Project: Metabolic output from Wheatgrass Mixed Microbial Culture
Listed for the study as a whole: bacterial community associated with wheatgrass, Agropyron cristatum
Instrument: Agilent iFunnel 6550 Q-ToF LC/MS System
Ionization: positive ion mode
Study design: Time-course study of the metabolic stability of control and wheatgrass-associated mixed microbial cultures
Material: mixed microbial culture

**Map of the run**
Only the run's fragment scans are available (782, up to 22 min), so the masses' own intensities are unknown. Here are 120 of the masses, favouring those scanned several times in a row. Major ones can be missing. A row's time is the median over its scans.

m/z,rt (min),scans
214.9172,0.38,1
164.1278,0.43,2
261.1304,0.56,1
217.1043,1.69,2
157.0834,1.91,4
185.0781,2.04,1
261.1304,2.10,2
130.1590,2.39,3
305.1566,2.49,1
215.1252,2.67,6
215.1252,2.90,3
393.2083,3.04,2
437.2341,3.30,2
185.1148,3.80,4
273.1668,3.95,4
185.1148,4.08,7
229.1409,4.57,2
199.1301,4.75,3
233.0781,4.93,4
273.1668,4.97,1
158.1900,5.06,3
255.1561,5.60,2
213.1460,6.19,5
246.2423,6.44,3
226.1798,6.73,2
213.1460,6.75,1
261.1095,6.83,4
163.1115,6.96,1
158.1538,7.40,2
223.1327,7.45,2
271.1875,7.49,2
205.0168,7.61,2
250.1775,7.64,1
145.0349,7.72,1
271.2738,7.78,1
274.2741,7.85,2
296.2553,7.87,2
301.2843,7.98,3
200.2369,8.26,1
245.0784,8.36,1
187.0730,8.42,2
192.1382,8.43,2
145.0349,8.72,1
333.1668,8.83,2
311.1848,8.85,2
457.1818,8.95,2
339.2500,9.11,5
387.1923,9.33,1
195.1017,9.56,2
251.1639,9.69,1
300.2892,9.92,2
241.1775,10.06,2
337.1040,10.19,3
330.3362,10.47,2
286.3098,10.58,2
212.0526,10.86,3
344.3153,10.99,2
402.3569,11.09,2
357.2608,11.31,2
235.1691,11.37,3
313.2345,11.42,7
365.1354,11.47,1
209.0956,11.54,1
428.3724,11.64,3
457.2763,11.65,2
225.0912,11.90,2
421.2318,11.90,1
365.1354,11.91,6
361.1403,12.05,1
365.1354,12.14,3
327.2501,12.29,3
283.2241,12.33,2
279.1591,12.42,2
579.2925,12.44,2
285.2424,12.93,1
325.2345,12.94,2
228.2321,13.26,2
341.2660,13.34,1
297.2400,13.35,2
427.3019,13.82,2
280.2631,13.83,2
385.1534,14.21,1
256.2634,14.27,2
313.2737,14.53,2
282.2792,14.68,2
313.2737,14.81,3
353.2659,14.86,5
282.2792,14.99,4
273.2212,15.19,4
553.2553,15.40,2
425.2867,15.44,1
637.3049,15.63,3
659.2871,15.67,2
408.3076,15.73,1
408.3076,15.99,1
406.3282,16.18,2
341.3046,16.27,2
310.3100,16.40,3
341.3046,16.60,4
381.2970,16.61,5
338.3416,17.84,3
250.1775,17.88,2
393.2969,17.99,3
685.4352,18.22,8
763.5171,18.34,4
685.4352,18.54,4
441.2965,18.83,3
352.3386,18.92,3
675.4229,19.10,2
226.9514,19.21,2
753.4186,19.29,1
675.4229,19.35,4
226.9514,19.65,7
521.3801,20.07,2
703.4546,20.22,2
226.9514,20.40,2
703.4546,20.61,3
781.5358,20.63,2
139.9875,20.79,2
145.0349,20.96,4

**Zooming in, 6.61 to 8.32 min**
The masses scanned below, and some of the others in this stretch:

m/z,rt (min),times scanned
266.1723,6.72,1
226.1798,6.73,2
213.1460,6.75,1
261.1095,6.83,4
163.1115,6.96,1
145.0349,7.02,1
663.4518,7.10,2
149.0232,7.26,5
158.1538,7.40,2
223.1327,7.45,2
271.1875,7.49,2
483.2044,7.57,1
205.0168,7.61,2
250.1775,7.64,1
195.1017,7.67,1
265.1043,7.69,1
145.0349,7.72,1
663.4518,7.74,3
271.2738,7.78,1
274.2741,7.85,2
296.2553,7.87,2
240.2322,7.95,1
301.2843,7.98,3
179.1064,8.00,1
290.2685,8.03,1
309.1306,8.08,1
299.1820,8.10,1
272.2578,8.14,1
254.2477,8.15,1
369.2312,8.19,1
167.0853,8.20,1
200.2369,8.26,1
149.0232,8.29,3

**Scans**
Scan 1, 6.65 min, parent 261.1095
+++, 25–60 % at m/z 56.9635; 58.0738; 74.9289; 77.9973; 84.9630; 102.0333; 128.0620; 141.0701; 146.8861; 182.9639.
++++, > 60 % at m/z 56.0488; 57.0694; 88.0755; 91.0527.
Tentative composition C13H18NaO4+. This scan alone may not settle the call. Some main peaks are unassigned, so the spectrum may be mixed.

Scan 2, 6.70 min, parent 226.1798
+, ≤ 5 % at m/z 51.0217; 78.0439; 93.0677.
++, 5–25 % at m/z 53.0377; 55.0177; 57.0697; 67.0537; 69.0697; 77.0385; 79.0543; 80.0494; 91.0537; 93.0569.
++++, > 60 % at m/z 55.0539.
C13H24NO2+; most likely C13H23NO2 as [M+H]+. No structure assigned. Confidence 0.84.
Peaks:
- 53.0377 = C4H5+ loss of C9H19NO2
- 55.0177 = C3H3O+ loss of C10H21NO
- 55.0539 = C4H7+ loss of C9H17NO2
- 57.0697 = C4H9+ loss of C9H15NO2
- 67.0537 = C5H7+ loss of C8H17NO2
- 69.0697 = C5H9+ loss of C8H15NO2
- 77.0385 = C6H5+
- 79.0543 = C6H7+ loss of C7H17NO2
- 80.0494 = C5H6N+ loss of C8H18O2
- 91.0537 = C7H7+

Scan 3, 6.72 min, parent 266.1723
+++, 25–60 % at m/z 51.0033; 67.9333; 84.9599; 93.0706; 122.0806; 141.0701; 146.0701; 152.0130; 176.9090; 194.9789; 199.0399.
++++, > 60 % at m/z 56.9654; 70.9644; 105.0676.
By mass alone: 122.0806 C4H12NO3+.

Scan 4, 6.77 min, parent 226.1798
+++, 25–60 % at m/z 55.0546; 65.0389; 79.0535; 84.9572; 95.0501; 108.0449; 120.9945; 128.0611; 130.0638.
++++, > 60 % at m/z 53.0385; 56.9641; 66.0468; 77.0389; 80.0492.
The ion is C13H24NO2+. Confidence 0.92.
Peaks:
- 53.0385 = C4H5+ loss of C9H19NO2
- 55.0546 = C4H7+ loss of C9H17NO2
- 65.0389 = C5H5+ loss of C8H19NO2
- 77.0389 = C6H5+
- 79.0535 = C6H7+ loss of C7H17NO2
- 80.0492 = C5H6N+ loss of C8H18O2
- 108.0449 = C6H6NO+

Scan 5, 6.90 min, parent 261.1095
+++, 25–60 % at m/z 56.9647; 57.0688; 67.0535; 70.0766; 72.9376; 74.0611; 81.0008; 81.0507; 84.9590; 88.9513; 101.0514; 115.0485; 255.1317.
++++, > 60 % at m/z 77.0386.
Tentative composition C13H18NaO4+. Some main peaks are unassigned, so the spectrum may be mixed.

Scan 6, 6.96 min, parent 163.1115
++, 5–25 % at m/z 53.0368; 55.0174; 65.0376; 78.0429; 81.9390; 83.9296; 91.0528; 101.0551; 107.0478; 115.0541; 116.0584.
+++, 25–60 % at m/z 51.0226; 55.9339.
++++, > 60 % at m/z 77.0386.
C11H15O+; most likely C11H14O as [M+H]+. No structure assigned. Confidence 0.82.
Peaks:
- 51.0226 = C4H3+ loss of C7H12O
- 55.0174 = C3H3O+ loss of C8H12
- 65.0376 = C5H5+ loss of C6H10O
- 77.0386 = C6H5+ loss of C5H10O
- 115.0541 = C9H7+
Ranked candidates for C11H14O [M+H]+:
- 4,10-undecadiynal, C#CCCCCC#CCCC=O, p=0.13
- other, p=0.87

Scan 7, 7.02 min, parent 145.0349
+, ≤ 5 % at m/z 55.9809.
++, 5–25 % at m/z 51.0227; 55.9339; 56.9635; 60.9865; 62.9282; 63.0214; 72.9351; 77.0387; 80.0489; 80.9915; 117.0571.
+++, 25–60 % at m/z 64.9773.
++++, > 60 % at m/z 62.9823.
By mass alone: 80.0489 C5H6N+.

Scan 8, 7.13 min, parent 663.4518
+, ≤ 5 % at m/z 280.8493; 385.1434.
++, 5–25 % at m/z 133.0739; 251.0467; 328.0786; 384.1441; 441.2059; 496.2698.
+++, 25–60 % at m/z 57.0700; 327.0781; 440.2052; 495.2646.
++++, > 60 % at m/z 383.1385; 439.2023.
[M+H]+ of C42H63O4P; probably Tris(2,4-di-tert-butylphenyl)phosphate, CC(C)(C)c1ccc(OP(=O)(Oc2ccc(C(C)(C)C)cc2C(C)(C)C)Oc2ccc(C(C)(C)C)cc2C(C)(C)C)c(C(C)(C)C)c1 or a near isomer. Confidence 0.76.
Peaks:
- 57.0700 = C4H9+
- 251.0467 = C12H12O4P+
- 327.0781 = C18H16O4P+
- 383.1385 = C22H24O4P+
- 439.2023 = C26H32O4P+
- 495.2646 = C30H40O4P+ loss of C12H24
Ranked candidates for C42H63O4P [M+H]+:
- Tris(2,4-di-tert-butylphenyl)phosphate, CC(C)(C)c1ccc(OP(=O)(Oc2ccc(C(C)(C)C)cc2C(C)(C)C)Oc2ccc(C(C)(C)C)cc2C(C)(C)C)c(C(C)(C)C)c1, p=0.40
- tris(3,5-ditert-butylphenyl) phosphate, CC(C)(C)c1cc(OP(=O)(Oc2cc(C(C)(C)C)cc(C(C)(C)C)c2)Oc2cc(C(C)(C)C)cc(C(C)(C)C)c2)cc(C(C)(C)C)c1, p=0.03
- other, p=0.57

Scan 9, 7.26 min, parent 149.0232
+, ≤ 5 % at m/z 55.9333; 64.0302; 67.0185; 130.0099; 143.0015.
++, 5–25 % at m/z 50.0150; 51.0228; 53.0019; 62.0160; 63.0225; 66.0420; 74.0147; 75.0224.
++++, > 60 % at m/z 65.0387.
The ion is C8H5O3+. Confidence 1.00.
Peaks:
- 50.0150 = C4H2+•
- 51.0228 = C4H3+ loss of C4H2O3
- 53.0019 = C3HO+ loss of C5H4O2
- 63.0225 = C5H3+ loss of C3H2O3
- 65.0387 = C5H5+ loss of C3O3

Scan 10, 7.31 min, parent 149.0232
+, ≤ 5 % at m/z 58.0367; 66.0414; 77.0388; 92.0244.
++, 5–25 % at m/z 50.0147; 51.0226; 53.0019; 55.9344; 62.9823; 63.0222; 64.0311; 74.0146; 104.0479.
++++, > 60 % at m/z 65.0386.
The ion is C8H5O3+. Confidence 1.00.
Peaks:
- 51.0226 = C4H3+ loss of C4H2O3
- 53.0019 = C3HO+ loss of C5H4O2
- 63.0222 = C5H3+ loss of C3H2O3
- 65.0386 = C5H5+ loss of C3O3

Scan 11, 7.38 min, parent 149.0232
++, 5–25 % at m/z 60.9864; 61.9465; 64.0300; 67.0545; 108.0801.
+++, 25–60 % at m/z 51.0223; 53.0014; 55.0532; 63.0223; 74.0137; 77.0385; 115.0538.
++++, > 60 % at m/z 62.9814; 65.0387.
The ion is C8H5O3+. Some main peaks are unassigned, so the spectrum may be mixed.

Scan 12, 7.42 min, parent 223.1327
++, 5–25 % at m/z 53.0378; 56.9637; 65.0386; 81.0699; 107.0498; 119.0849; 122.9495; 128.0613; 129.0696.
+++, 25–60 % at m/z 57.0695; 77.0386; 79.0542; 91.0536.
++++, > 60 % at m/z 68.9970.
C13H19O3+; most likely C13H18O3 as [M+H]+. No structure assigned. Confidence 0.96.
Peaks:
- 53.0378 = C4H5+ loss of C9H14O3
- 57.0695 = C4H9+ loss of C9H10O3
- 65.0386 = C5H5+ loss of C8H14O3
- 68.9970 = C3HO2+ loss of C10H18O
- 77.0386 = C6H5+ loss of C7H14O3
- 79.0542 = C6H7+ loss of C7H12O3
- 81.0699 = C6H9+ loss of C7H10O3
- 91.0536 = C7H7+ loss of C6H12O3
- 107.0498 = C7H7O+ loss of C6H12O2
- 119.0849 = C9H11+ loss of C4H8O3
- 128.0613 = C10H8+•
- 129.0696 = C10H9+

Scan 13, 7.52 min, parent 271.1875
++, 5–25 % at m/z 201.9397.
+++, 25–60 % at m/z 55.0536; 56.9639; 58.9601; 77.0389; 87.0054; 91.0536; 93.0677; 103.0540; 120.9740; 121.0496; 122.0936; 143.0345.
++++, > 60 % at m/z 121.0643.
By mass alone: 55.0536 C4H7+.

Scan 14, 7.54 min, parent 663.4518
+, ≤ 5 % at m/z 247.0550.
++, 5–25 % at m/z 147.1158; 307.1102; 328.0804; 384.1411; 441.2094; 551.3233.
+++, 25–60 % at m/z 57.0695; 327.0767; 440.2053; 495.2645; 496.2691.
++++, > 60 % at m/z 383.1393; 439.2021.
[M+H]+ of C42H63O4P; probably Tris(2,4-di-tert-butylphenyl)phosphate, CC(C)(C)c1ccc(OP(=O)(Oc2ccc(C(C)(C)C)cc2C(C)(C)C)Oc2ccc(C(C)(C)C)cc2C(C)(C)C)c(C(C)(C)C)c1 or a near isomer. Confidence 0.75. Likely class: Organic phosphoric acids and derivatives.
Peaks:
- 57.0695 = C4H9+
- 147.1158 = C11H15+
- 327.0767 = C18H16O4P+
- 383.1393 = C22H24O4P+
- 439.2021 = C26H32O4P+
- 495.2645 = C30H40O4P+ loss of C12H24
Ranked candidates for C42H63O4P [M+H]+:
- Tris(2,4-di-tert-butylphenyl)phosphate, CC(C)(C)c1ccc(OP(=O)(Oc2ccc(C(C)(C)C)cc2C(C)(C)C)Oc2ccc(C(C)(C)C)cc2C(C)(C)C)c(C(C)(C)C)c1, p=0.40
- tris(3,5-ditert-butylphenyl) phosphate, CC(C)(C)c1cc(OP(=O)(Oc2cc(C(C)(C)C)cc(C(C)(C)C)c2)Oc2cc(C(C)(C)C)cc(C(C)(C)C)c2)cc(C(C)(C)C)c1, p=0.03
- other, p=0.57

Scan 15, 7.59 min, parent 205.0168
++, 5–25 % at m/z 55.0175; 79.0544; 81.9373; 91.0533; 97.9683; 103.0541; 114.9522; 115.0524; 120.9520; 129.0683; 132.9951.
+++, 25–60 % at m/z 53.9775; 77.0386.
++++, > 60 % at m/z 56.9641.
By mass alone: 79.0544 C6H7+, 77.0386 C6H5+, 55.0175 C3H3O+.

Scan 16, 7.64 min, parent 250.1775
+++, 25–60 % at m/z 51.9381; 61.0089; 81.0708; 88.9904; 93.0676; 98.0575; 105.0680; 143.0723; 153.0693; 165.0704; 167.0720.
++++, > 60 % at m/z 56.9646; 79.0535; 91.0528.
By mass alone: 79.0535 C6H7+.

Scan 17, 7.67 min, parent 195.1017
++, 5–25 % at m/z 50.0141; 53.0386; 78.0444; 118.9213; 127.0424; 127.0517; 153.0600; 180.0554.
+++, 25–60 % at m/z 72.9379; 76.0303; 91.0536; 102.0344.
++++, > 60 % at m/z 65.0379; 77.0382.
C11H15O3+; most likely C11H14O3 as [M+H]+. No structure assigned. Confidence 0.81.
Peaks:
- 50.0141 = C4H2+•
- 53.0386 = C4H5+ loss of C7H10O3
- 65.0379 = C5H5+ loss of C6H10O3
- 76.0303 = C6H4+•
- 77.0382 = C6H5+ loss of C5H10O3
- 91.0536 = C7H7+ loss of C4H8O3
Ranked candidates for C11H14O3 [M+H]+:
- Anisyl propionate, CCC(=O)OCc1ccc(OC)cc1, p=0.24
- Ethyl 4-ethoxybenzoate, CCOC(=O)c1ccc(OCC)cc1, p=0.09
- other, p=0.67

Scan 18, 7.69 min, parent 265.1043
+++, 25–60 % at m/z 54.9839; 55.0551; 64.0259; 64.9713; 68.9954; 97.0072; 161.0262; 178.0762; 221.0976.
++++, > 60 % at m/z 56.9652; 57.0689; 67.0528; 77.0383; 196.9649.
By mass alone: 77.0383 C6H5+.

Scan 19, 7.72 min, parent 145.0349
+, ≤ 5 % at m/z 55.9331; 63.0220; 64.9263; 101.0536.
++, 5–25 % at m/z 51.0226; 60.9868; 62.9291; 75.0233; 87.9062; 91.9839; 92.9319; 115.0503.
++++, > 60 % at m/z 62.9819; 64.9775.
No confident match or formula.

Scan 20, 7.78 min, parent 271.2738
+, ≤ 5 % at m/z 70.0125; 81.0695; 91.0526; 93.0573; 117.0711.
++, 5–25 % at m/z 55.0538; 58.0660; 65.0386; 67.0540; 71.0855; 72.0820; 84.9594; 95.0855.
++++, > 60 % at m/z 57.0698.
C16H35N2O+; most likely C16H34N2O as [M+H]+. No structure assigned. Confidence 0.91.
Peaks:
- 55.0538 = C4H7+
- 57.0698 = C4H9+
- 58.0660 = C3H8N+
- 65.0386 = C5H5+
- 67.0540 = C5H7+
- 71.0855 = C5H11+
- 81.0695 = C6H9+
- 95.0855 = C7H11+

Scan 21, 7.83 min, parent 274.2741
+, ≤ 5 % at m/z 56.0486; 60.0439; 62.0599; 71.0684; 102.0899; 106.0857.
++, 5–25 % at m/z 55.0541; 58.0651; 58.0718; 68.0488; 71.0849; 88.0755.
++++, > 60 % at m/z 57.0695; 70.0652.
The ion is C16H36NO2+. Confidence 0.99.
Peaks:
- 55.0541 = C4H7+
- 57.0695 = C4H9+
- 58.0651 = C3H8N+
- 68.0488 = C4H6N+
- 70.0652 = C4H8N+
- 71.0849 = C5H11+
- 88.0755 = C4H10NO+ loss of C12H26O
Ranked candidates:
- Lauryldiethanolamine, CCCCCCCCCCCCN(CCO)CCO as [M+H]+, p=0.33
- 2-[2-ethyldecyl(2-hydroxyethyl)amino]ethanol, CCCCCCCCC(CC)CN(CCO)CCO as [M+H]+, p=0.05
- Palmitic acid, CCCCCCCCCCCCCCCC(=O)O as [M+NH4]+, p=0.04
- other, p=0.58

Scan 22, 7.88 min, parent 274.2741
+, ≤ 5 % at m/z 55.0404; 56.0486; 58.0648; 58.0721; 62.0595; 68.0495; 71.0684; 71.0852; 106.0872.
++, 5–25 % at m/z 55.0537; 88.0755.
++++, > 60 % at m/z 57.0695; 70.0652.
The ion is C16H36NO2+. Confidence 0.99.
Peaks:
- 55.0537 = C4H7+
- 56.0486 = C3H6N+
- 57.0695 = C4H9+
- 68.0495 = C4H6N+
- 70.0652 = C4H8N+
- 88.0755 = C4H10NO+ loss of C12H26O
Ranked candidates:
- Lauryldiethanolamine, CCCCCCCCCCCCN(CCO)CCO as [M+H]+, p=0.33
- 2-[2-ethyldecyl(2-hydroxyethyl)amino]ethanol, CCCCCCCCC(CC)CN(CCO)CCO as [M+H]+, p=0.05
- Palmitic acid, CCCCCCCCCCCCCCCC(=O)O as [M+NH4]+, p=0.04
- other, p=0.58

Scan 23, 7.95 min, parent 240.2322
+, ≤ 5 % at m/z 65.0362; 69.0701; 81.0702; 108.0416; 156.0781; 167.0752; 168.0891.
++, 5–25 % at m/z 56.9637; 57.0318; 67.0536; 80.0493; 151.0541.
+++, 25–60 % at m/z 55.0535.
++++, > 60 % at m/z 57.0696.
The ion is C15H30NO+. Confidence 0.98.
Peaks:
- 55.0535 = C4H7+ loss of C11H23NO
- 57.0696 = C4H9+ loss of C11H21NO
- 67.0536 = C5H7+ loss of C10H23NO
- 69.0701 = C5H9+ loss of C10H21NO
- 80.0493 = C5H6N+
- 81.0702 = C6H9+ loss of C9H21NO

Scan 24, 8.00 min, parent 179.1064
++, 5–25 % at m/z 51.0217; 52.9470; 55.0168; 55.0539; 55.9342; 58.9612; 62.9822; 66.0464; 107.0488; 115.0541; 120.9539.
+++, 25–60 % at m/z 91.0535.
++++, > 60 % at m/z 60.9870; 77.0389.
C11H15O2+; most likely C11H14O2 as [M+H]+. No structure assigned. Some main peaks are unassigned, so the spectrum may be mixed.

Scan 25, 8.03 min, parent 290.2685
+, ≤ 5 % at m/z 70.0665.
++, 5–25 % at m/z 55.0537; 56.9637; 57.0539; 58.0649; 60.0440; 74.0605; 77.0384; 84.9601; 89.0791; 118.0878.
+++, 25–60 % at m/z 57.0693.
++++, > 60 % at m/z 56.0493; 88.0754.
The ion is C16H36NO3+. Confidence 0.97.
Peaks:
- 55.0537 = C4H7+
- 56.0493 = C3H6N+
- 57.0693 = C4H9+
- 58.0649 = C3H8N+
- 60.0440 = C2H6NO+
- 74.0605 = C3H8NO+
- 77.0384 = C6H5+
- 88.0754 = C4H10NO+

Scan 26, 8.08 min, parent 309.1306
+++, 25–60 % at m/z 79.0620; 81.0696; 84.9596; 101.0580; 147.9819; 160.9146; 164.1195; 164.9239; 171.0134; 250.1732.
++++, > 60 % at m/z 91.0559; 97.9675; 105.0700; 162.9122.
By mass alone: 105.0700 C8H9+, 81.0696 C6H9+.

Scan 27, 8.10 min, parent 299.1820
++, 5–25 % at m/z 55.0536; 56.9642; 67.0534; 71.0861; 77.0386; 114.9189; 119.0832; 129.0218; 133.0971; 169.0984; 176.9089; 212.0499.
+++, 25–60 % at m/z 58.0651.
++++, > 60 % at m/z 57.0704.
By mass alone: 133.0971 C5H13N2O2+, 77.0386 C6H5+, 71.0861 C5H11+, 67.0534 C5H7+, 58.0651 C3H8N+, 57.0704 C4H9+, 55.0536 C4H7+.

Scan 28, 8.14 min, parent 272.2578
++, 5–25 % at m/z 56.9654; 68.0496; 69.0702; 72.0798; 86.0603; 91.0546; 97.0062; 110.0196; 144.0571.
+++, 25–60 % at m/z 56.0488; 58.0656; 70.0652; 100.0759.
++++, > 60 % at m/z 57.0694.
C16H34NO2+; most likely C16H33NO2 as [M+H]+. No structure assigned. Confidence 0.85.
Peaks:
- 56.0488 = C3H6N+
- 57.0694 = C4H9+
- 58.0656 = C3H8N+
- 68.0496 = C4H6N+
- 69.0702 = C5H9+
- 70.0652 = C4H8N+
- 72.0798 = C4H10N+
- 86.0603 = C4H8NO+ loss of C12H26O
- 91.0546 = C7H7+
- 100.0759 = C5H10NO+ loss of C11H24O
Ranked candidates for C16H33NO2 [M+H]+:
- delmopinol, CCCC(CCC)CCCC1COCCN1CCO, p=0.39
- 4-dodecyl-4-oxidomorpholin-4-ium, CCCCCCCCCCCC[N+]1([O-])CCOCC1, p=0.05
- other, p=0.56

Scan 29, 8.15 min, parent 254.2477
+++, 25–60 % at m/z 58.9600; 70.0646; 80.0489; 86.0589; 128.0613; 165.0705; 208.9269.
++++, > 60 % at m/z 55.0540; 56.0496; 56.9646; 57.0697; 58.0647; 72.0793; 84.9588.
Tentative composition C16H32NO+. Some main peaks are unassigned, so the spectrum may be mixed.

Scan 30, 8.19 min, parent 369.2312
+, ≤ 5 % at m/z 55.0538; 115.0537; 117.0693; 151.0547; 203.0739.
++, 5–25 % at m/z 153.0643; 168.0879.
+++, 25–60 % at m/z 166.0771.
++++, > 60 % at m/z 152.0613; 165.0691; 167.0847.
[M+H]+ of C26H28N2, probably Cinnarizine, C(=Cc1ccccc1)CN1CCN(C(c2ccccc2)c2ccccc2)CC1. Confidence 0.80.
Peaks:
- 117.0693 = C9H9+
- 151.0547 = C12H7+
- 152.0613 = C12H8+•
- 165.0691 = C13H9+
- 166.0771 = C13H10+•
- 167.0847 = C13H11+
Ranked candidates for C26H28N2 [M+H]+:
- Cinnarizine, C(=Cc1ccccc1)CN1CCN(C(c2ccccc2)c2ccccc2)CC1, p=0.80
- other, p=0.20

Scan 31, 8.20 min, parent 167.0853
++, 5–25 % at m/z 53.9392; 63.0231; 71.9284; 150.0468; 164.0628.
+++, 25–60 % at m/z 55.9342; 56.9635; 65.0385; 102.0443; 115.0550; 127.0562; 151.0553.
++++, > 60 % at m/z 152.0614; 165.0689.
The ion is C13H11+.

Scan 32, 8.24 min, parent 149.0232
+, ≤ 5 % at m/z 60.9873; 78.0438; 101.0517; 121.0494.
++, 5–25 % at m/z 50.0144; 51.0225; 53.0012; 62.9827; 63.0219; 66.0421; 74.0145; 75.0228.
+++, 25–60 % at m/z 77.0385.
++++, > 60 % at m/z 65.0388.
The ion is C8H5O3+. Confidence 1.00.
Peaks:
- 51.0225 = C4H3+ loss of C4H2O3
- 53.0012 = C3HO+ loss of C5H4O2
- 63.0219 = C5H3+ loss of C3H2O3
- 65.0388 = C5H5+ loss of C3O3
- 77.0385 = C6H5+ loss of C2O3

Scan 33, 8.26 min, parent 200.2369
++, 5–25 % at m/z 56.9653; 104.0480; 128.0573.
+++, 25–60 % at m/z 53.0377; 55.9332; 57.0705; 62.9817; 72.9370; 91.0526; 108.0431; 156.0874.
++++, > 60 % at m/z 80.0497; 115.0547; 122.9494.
Tentative composition C13H30N+. Some main peaks are unassigned, so the spectrum may be mixed.

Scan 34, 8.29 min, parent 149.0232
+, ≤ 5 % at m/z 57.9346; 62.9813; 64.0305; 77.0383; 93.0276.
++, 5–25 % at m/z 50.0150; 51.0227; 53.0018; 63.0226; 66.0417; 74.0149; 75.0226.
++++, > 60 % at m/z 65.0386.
The ion is C8H5O3+. Confidence 1.00.
Peaks:
- 50.0150 = C4H2+•
- 51.0227 = C4H3+ loss of C4H2O3
- 53.0018 = C3HO+ loss of C5H4O2
- 63.0226 = C5H3+ loss of C3H2O3
- 65.0386 = C5H5+ loss of C3O3

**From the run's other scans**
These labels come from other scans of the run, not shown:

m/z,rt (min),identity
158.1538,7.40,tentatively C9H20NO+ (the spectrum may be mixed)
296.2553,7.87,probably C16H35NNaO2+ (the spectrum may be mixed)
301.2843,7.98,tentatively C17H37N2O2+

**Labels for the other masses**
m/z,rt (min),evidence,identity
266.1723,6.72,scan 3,unknown
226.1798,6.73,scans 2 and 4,probably C13H23NO2 [M+H]+
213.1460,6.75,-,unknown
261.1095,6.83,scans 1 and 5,tentatively C13H18NaO4+ (the spectrum may be mixed)
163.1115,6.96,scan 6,probably C11H14O [M+H]+
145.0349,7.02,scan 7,unknown
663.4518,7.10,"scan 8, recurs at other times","likely Tris(2,4-di-tert-butylphenyl)phosphate or an isomer, C42H63O4P [M+H]+, usually a lab contaminant (perhaps background, or a peak's tail)"
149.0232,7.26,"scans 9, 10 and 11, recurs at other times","C8H5O3+ (perhaps background, or a peak's tail)"
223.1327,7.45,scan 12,probably C13H18O3 [M+H]+
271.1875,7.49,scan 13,unknown
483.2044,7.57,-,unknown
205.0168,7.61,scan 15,unknown
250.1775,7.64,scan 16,unknown
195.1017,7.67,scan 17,probably C11H14O3 [M+H]+
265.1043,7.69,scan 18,unknown
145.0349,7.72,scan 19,unknown
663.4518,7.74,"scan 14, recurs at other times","likely Tris(2,4-di-tert-butylphenyl)phosphate or an isomer, C42H63O4P [M+H]+, usually a lab contaminant (perhaps background, or a peak's tail)"
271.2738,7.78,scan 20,probably C16H34N2O [M+H]+
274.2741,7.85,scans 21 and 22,C16H36NO2+
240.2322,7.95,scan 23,C15H30NO+
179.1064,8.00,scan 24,probably C11H14O2 [M+H]+ (the spectrum may be mixed)
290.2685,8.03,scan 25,C16H36NO3+
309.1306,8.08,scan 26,unknown
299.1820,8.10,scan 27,unknown
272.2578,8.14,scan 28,probably C16H33NO2 [M+H]+
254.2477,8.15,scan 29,tentatively C16H32NO+ (the spectrum may be mixed)
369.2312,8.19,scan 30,"likely Cinnarizine, C26H28N2 [M+H]+"
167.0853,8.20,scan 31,probably C13H11+
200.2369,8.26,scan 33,tentatively C13H30N+ (the spectrum may be mixed)
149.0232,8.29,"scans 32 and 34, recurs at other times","C8H5O3+ (perhaps background, or a peak's tail)"